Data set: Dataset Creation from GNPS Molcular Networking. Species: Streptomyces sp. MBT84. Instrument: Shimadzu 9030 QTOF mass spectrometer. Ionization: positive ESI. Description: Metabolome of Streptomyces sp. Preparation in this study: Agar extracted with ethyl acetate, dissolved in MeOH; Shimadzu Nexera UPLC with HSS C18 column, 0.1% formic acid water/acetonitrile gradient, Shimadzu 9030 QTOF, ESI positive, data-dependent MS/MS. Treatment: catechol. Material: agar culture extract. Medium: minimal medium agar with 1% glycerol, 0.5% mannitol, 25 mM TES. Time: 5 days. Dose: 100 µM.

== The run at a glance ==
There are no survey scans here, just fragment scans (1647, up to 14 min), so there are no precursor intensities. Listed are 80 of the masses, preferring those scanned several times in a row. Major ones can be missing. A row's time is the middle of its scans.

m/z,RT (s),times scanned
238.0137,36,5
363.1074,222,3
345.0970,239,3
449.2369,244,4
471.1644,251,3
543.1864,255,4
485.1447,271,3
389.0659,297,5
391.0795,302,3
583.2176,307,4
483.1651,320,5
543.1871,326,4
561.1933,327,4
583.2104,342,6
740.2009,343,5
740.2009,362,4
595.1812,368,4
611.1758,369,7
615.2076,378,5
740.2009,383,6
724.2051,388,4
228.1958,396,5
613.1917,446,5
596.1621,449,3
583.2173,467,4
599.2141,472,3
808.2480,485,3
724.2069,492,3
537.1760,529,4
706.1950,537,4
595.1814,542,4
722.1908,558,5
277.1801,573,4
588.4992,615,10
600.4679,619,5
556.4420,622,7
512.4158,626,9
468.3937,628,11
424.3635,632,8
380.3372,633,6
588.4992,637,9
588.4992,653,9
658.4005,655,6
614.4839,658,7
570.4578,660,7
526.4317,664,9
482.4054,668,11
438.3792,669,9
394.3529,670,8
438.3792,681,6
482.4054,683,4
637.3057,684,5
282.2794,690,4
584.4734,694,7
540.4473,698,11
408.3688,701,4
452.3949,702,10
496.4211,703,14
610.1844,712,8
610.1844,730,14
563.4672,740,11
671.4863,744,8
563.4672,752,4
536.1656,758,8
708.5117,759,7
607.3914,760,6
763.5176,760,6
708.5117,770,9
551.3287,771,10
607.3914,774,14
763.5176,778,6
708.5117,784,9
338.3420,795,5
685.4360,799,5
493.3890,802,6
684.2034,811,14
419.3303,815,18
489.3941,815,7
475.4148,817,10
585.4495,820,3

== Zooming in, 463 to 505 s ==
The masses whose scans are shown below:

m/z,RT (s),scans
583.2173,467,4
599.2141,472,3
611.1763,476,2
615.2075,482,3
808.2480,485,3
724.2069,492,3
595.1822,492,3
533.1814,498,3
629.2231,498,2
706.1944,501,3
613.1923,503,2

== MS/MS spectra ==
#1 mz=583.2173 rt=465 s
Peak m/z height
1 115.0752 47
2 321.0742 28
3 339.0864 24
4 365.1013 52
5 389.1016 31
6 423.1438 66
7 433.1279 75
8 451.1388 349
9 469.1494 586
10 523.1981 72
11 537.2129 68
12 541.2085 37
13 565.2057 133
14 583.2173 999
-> Likely formula C31H34O11 ([M+H]+, ion C31H35O11+). Confidence 0.93.
Peak assignments:
- 115.0752: C6H11O2+
- 321.0742: C19H13O5+
- 339.0864: C19H15O6+
- 365.1013: C21H17O6+
- 389.1016: C23H17O6+
- 423.1438: C24H23O7+
- 433.1279: C25H21O7+
- 451.1388: C25H23O8+
- 469.1494: C25H25O9+
- 523.1981: C29H31O9+
- 537.2129: C30H33O9+
- 541.2085: C29H33O10+
- 565.2057: C31H33O10+
- 583.2173: C31H35O11+ (precursor)

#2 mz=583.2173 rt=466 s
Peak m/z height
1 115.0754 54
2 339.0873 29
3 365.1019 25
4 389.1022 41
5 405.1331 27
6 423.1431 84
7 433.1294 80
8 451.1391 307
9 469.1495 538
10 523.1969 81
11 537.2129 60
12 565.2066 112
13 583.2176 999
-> Ion formula C31H35O11+; adduct and structure open. Confidence 0.99.
Peak assignments:
- 115.0754: C6H11O2+
- 339.0873: C19H15O6+
- 365.1019: C21H17O6+
- 389.1022: C23H17O6+
- 405.1331: C24H21O6+
- 423.1431: C24H23O7+
- 433.1294: C25H21O7+
- 451.1391: C25H23O8+
- 469.1495: C25H25O9+
- 523.1969: C29H31O9+
- 537.2129: C30H33O9+
- 565.2066: C31H33O10+
- 583.2176: C31H35O11+ (precursor)

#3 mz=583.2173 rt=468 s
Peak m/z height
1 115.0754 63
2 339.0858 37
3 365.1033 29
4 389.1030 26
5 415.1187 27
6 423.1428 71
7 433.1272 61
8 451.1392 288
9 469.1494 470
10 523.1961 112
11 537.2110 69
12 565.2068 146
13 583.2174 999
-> Likely formula C31H34O11 ([M+H]+, ion C31H35O11+). Confidence 0.93.
Peak assignments:
- 115.0754: C6H11O2+
- 339.0858: C19H15O6+
- 365.1033: C21H17O6+
- 389.1030: C23H17O6+
- 423.1428: C24H23O7+
- 433.1272: C25H21O7+
- 451.1392: C25H23O8+
- 469.1494: C25H25O9+
- 523.1961: C29H31O9+
- 537.2110: C30H33O9+
- 565.2068: C31H33O10+
- 583.2174: C31H35O11+ (precursor)

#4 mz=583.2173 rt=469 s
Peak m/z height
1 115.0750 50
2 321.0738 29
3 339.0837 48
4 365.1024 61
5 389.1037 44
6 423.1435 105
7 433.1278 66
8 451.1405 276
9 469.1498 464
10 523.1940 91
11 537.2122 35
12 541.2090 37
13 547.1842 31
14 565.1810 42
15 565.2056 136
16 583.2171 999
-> Likely formula C31H34O11 ([M+H]+, ion C31H35O11+). Confidence 0.93.
Peak assignments:
- 115.0750: C6H11O2+
- 365.1024: C21H17O6+
- 423.1435: C24H23O7+
- 433.1278: C25H21O7+
- 469.1498: C25H25O9+
- 523.1940: C29H31O9+
- 537.2122: C30H33O9+
- 565.2056: C31H33O10+
- 583.2171: C31H35O11+ (precursor)

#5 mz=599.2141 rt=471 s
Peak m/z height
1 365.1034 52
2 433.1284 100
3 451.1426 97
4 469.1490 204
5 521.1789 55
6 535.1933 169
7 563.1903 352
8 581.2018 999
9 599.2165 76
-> Likely formula C31H34O12 ([M+H]+, ion C31H35O12+). Confidence 0.90.
Peak assignments:
- 433.1284: C25H21O7+
- 469.1490: C25H25O9+
- 521.1789: C29H29O9+
- 563.1903: C31H31O10+
- 581.2018: C31H33O11+
- 599.2165: C31H35O12+ (precursor)

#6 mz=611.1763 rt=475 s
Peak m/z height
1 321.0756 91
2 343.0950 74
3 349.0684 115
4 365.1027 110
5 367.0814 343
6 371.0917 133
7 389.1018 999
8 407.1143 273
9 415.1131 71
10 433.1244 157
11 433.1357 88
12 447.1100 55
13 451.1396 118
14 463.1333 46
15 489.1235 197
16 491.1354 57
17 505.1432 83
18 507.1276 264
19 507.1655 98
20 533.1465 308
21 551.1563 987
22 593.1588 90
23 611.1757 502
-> Likely formula C31H30O13 ([M+H]+, ion C31H31O13+). Confidence 0.73.
Peak assignments:
- 321.0756: C19H13O5+
- 343.0950: C22H15O4+
- 365.1027: C21H17O6+
- 367.0814: C20H15O7+
- 371.0917: C23H15O5+
- 389.1018: C23H17O6+
- 451.1396: C25H23O8+
- 491.1354: C27H23O9+
- 507.1276: C27H23O10+
- 507.1655: C28H27O9+
- 551.1563: C29H27O11+
- 611.1757: C31H31O13+ (precursor)

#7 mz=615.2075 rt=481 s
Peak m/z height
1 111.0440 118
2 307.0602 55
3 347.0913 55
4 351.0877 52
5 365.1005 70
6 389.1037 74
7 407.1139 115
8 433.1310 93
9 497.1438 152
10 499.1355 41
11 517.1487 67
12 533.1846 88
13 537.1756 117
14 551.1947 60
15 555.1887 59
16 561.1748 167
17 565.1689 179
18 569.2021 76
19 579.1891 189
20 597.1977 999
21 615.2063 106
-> Likely formula C31H34O13 ([M+H]+, ion C31H35O13+). Confidence 0.95.
Peak assignments:
- 111.0440: C6H7O2+
- 307.0602: C18H11O5+
- 347.0913: C21H15O5+
- 365.1005: C21H17O6+
- 407.1139: C23H19O7+
- 497.1438: C26H25O10+
- 517.1487: C29H25O9+
- 537.1756: C29H29O10+
- 561.1748: C31H29O10+
- 565.1689: C30H29O11+
- 569.2021: C30H33O11+
- 597.1977: C31H33O12+
- 615.2063: C31H35O13+ (precursor)

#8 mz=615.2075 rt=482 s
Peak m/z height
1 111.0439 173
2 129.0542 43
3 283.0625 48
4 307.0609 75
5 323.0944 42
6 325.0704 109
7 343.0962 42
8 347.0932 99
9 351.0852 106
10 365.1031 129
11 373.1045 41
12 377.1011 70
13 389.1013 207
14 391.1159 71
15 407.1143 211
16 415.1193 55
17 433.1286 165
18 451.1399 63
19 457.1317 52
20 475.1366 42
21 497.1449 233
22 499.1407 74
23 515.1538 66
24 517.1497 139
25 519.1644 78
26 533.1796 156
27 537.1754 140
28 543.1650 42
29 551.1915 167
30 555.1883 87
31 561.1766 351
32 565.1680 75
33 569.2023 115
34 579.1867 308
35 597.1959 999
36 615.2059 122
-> Likely formula C31H34O13 ([M+H]+, ion C31H35O13+). Confidence 0.95.
Peak assignments:
- 111.0439: C6H7O2+
- 129.0542: C6H9O3+
- 307.0609: C18H11O5+
- 325.0704: C18H13O6+
- 343.0962: C22H15O4+
- 351.0852: C20H15O6+
- 365.1031: C21H17O6+
- 377.1011: C22H17O6+
- 389.1013: C23H17O6+
- 391.1159: C23H19O6+
- 433.1286: C25H21O7+
- 451.1399: C25H23O8+
- 457.1317: C20H25O12+
- 497.1449: C26H25O10+
- 515.1538: C26H27O11+
- 517.1497: C29H25O9+
- 519.1644: C29H27O9+
- 533.1796: C30H29O9+
- 537.1754: C29H29O10+
- 543.1650: C31H27O9+
- 551.1915: C30H31O10+
- 561.1766: C31H29O10+
- 565.1680: C30H29O11+
- 569.2023: C30H33O11+
- 579.1867: C31H31O11+
- 597.1959: C31H33O12+
- 615.2059: C31H35O13+ (precursor)

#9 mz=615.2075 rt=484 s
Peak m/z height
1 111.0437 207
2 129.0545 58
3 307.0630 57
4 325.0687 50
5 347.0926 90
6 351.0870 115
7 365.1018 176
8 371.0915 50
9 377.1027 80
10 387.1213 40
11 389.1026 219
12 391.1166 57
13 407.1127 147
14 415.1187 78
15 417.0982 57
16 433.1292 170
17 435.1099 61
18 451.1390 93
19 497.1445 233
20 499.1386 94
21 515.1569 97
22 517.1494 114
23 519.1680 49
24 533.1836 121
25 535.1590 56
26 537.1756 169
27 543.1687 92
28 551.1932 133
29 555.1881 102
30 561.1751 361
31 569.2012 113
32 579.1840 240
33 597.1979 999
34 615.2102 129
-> Likely formula C31H34O13 ([M+H]+, ion C31H35O13+). Confidence 0.95.
Peak assignments:
- 111.0437: C6H7O2+
- 129.0545: C6H9O3+
- 347.0926: C21H15O5+
- 351.0870: C20H15O6+
- 365.1018: C21H17O6+
- 377.1027: C22H17O6+
- 387.1213: C24H19O5+
- 389.1026: C23H17O6+
- 391.1166: C23H19O6+
- 407.1127: C23H19O7+
- 433.1292: C25H21O7+
- 451.1390: C25H23O8+
- 497.1445: C26H25O10+
- 499.1386: C29H23O8+
- 517.1494: C29H25O9+
- 535.1590: C29H27O10+
- 537.1756: C29H29O10+
- 551.1932: C30H31O10+
- 555.1881: C29H31O11+
- 561.1751: C31H29O10+
- 569.2012: C30H33O11+
- 579.1840: C31H31O11+
- 597.1979: C31H33O12+
- 615.2102: C31H35O13+ (precursor)

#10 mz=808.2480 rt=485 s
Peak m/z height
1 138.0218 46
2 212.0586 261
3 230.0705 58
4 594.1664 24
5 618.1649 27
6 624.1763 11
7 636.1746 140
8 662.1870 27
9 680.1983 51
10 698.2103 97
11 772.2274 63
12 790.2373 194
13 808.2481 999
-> Mass differences fit H2O to 790.2373, 2 H2O to 772.2274, C6H10O4 to 662.1870.

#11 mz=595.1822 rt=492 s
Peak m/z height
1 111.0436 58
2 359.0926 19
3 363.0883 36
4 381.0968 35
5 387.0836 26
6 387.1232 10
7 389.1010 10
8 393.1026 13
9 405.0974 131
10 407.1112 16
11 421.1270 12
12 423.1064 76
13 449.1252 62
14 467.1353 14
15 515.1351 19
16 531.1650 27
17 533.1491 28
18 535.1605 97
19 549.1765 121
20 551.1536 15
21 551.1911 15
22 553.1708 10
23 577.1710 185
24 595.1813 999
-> Likely formula C31H30O12 ([M+H]+, ion C31H31O12+). Confidence 0.87.
Peak assignments:
- 111.0436: C6H7O2+
- 359.0926: C22H15O5+
- 381.0968: C21H17O7+
- 387.1232: C24H19O5+
- 389.1010: C23H17O6+
- 393.1026: C15H21O12+
- 405.0974: C23H17O7+
- 407.1112: C23H19O7+
- 421.1270: C24H21O7+
- 423.1064: C23H19O8+
- 467.1353: C25H23O9+
- 515.1351: C29H23O9+
- 531.1650: C30H27O9+
- 535.1605: C29H27O10+
- 549.1765: C30H29O10+
- 551.1536: C29H27O11+
- 551.1911: C30H31O10+
- 553.1708: C29H29O11+
- 577.1710: C31H29O11+
- 595.1813: C31H31O12+ (precursor)

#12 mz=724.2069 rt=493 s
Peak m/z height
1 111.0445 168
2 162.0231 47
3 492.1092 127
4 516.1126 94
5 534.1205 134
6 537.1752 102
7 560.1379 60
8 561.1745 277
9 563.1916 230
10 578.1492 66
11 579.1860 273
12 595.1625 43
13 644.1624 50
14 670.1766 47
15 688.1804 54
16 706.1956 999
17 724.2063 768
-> Mass differences fit H2O to 706.1956. By mass alone: 111.0445 C6H7O2+. Formula candidates: C30H37F3NO16+ 0.34.

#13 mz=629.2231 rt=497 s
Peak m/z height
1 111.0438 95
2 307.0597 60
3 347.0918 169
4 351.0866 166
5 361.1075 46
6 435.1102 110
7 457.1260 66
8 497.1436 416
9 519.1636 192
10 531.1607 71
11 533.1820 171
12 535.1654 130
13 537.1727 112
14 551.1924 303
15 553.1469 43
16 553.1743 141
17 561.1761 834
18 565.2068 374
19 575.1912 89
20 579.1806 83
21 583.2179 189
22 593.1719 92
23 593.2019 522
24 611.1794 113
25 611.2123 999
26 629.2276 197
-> Likely formula C32H36O13 ([M+H]+, ion C32H37O13+). Confidence 0.95.
Peak assignments:
- 111.0438: C6H7O2+
- 307.0597: C18H11O5+
- 347.0918: C21H15O5+
- 351.0866: C20H15O6+
- 361.1075: C22H17O5+
- 497.1436: C26H25O10+
- 519.1636: C29H27O9+
- 533.1820: C30H29O9+
- 551.1924: C30H31O10+
- 561.1761: C31H29O10+
- 565.2068: C31H33O10+
- 575.1912: C32H31O10+
- 583.2179: C31H35O11+
- 593.2019: C32H33O11+
- 611.2123: C32H35O12+
- 629.2276: C32H37O13+ (precursor)

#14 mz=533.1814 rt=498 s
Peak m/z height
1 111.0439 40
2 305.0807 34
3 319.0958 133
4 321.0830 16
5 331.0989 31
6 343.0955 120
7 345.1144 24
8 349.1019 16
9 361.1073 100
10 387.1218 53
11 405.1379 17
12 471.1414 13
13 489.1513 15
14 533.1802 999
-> Best ion formula, uncertain: C30H29O9+. Confidence 0.69.
Peak assignments:
- 111.0439: C6H7O2+
- 305.0807: C19H13O4+
- 319.0958: C20H15O4+
- 343.0955: C22H15O4+
- 361.1073: C22H17O5+
- 387.1218: C24H19O5+
- 471.1414: C28H23O7+
- 533.1802: C30H29O9+ (precursor)

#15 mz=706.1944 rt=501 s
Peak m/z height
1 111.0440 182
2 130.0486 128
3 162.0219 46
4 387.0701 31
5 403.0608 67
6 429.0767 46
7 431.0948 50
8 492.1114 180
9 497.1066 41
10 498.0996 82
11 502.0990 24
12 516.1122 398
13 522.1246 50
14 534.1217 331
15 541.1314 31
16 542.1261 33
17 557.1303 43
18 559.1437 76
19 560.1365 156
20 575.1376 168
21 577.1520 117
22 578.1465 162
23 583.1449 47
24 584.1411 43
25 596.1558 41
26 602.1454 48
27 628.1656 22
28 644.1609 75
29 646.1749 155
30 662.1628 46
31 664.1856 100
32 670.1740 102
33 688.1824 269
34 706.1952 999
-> Mass differences fit H2O to 688.1824, 2 H2O to 670.1740, C5H7NO3 to 577.1520, C6H10O4 to 560.1365. By mass alone: 111.0440 C6H7O2+.

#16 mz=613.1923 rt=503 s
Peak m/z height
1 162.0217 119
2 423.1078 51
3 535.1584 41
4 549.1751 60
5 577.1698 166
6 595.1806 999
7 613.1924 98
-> Likely formula C31H32O13 ([M+H]+, ion C31H33O13+). Confidence 0.86.
Peak assignments:
- 423.1078: C23H19O8+
- 535.1584: C29H27O10+
- 549.1751: C30H29O10+
- 577.1698: C31H29O11+
- 595.1806: C31H31O12+
- 613.1924: C31H33O13+ (precursor)

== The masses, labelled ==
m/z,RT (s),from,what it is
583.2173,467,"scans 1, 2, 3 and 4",probably C31H34O11 [M+H]+
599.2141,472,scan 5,probably C31H34O12 [M+H]+
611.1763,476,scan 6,probably C31H30O13 [M+H]+
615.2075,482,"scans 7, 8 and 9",probably C31H34O13 [M+H]+
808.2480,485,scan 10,unknown
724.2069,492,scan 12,unknown
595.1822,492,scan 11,probably C31H30O12 [M+H]+
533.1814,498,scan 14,tentatively C30H29O9+
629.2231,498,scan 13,probably C32H36O13 [M+H]+
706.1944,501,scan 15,unknown
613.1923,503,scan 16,probably C31H32O13 [M+H]+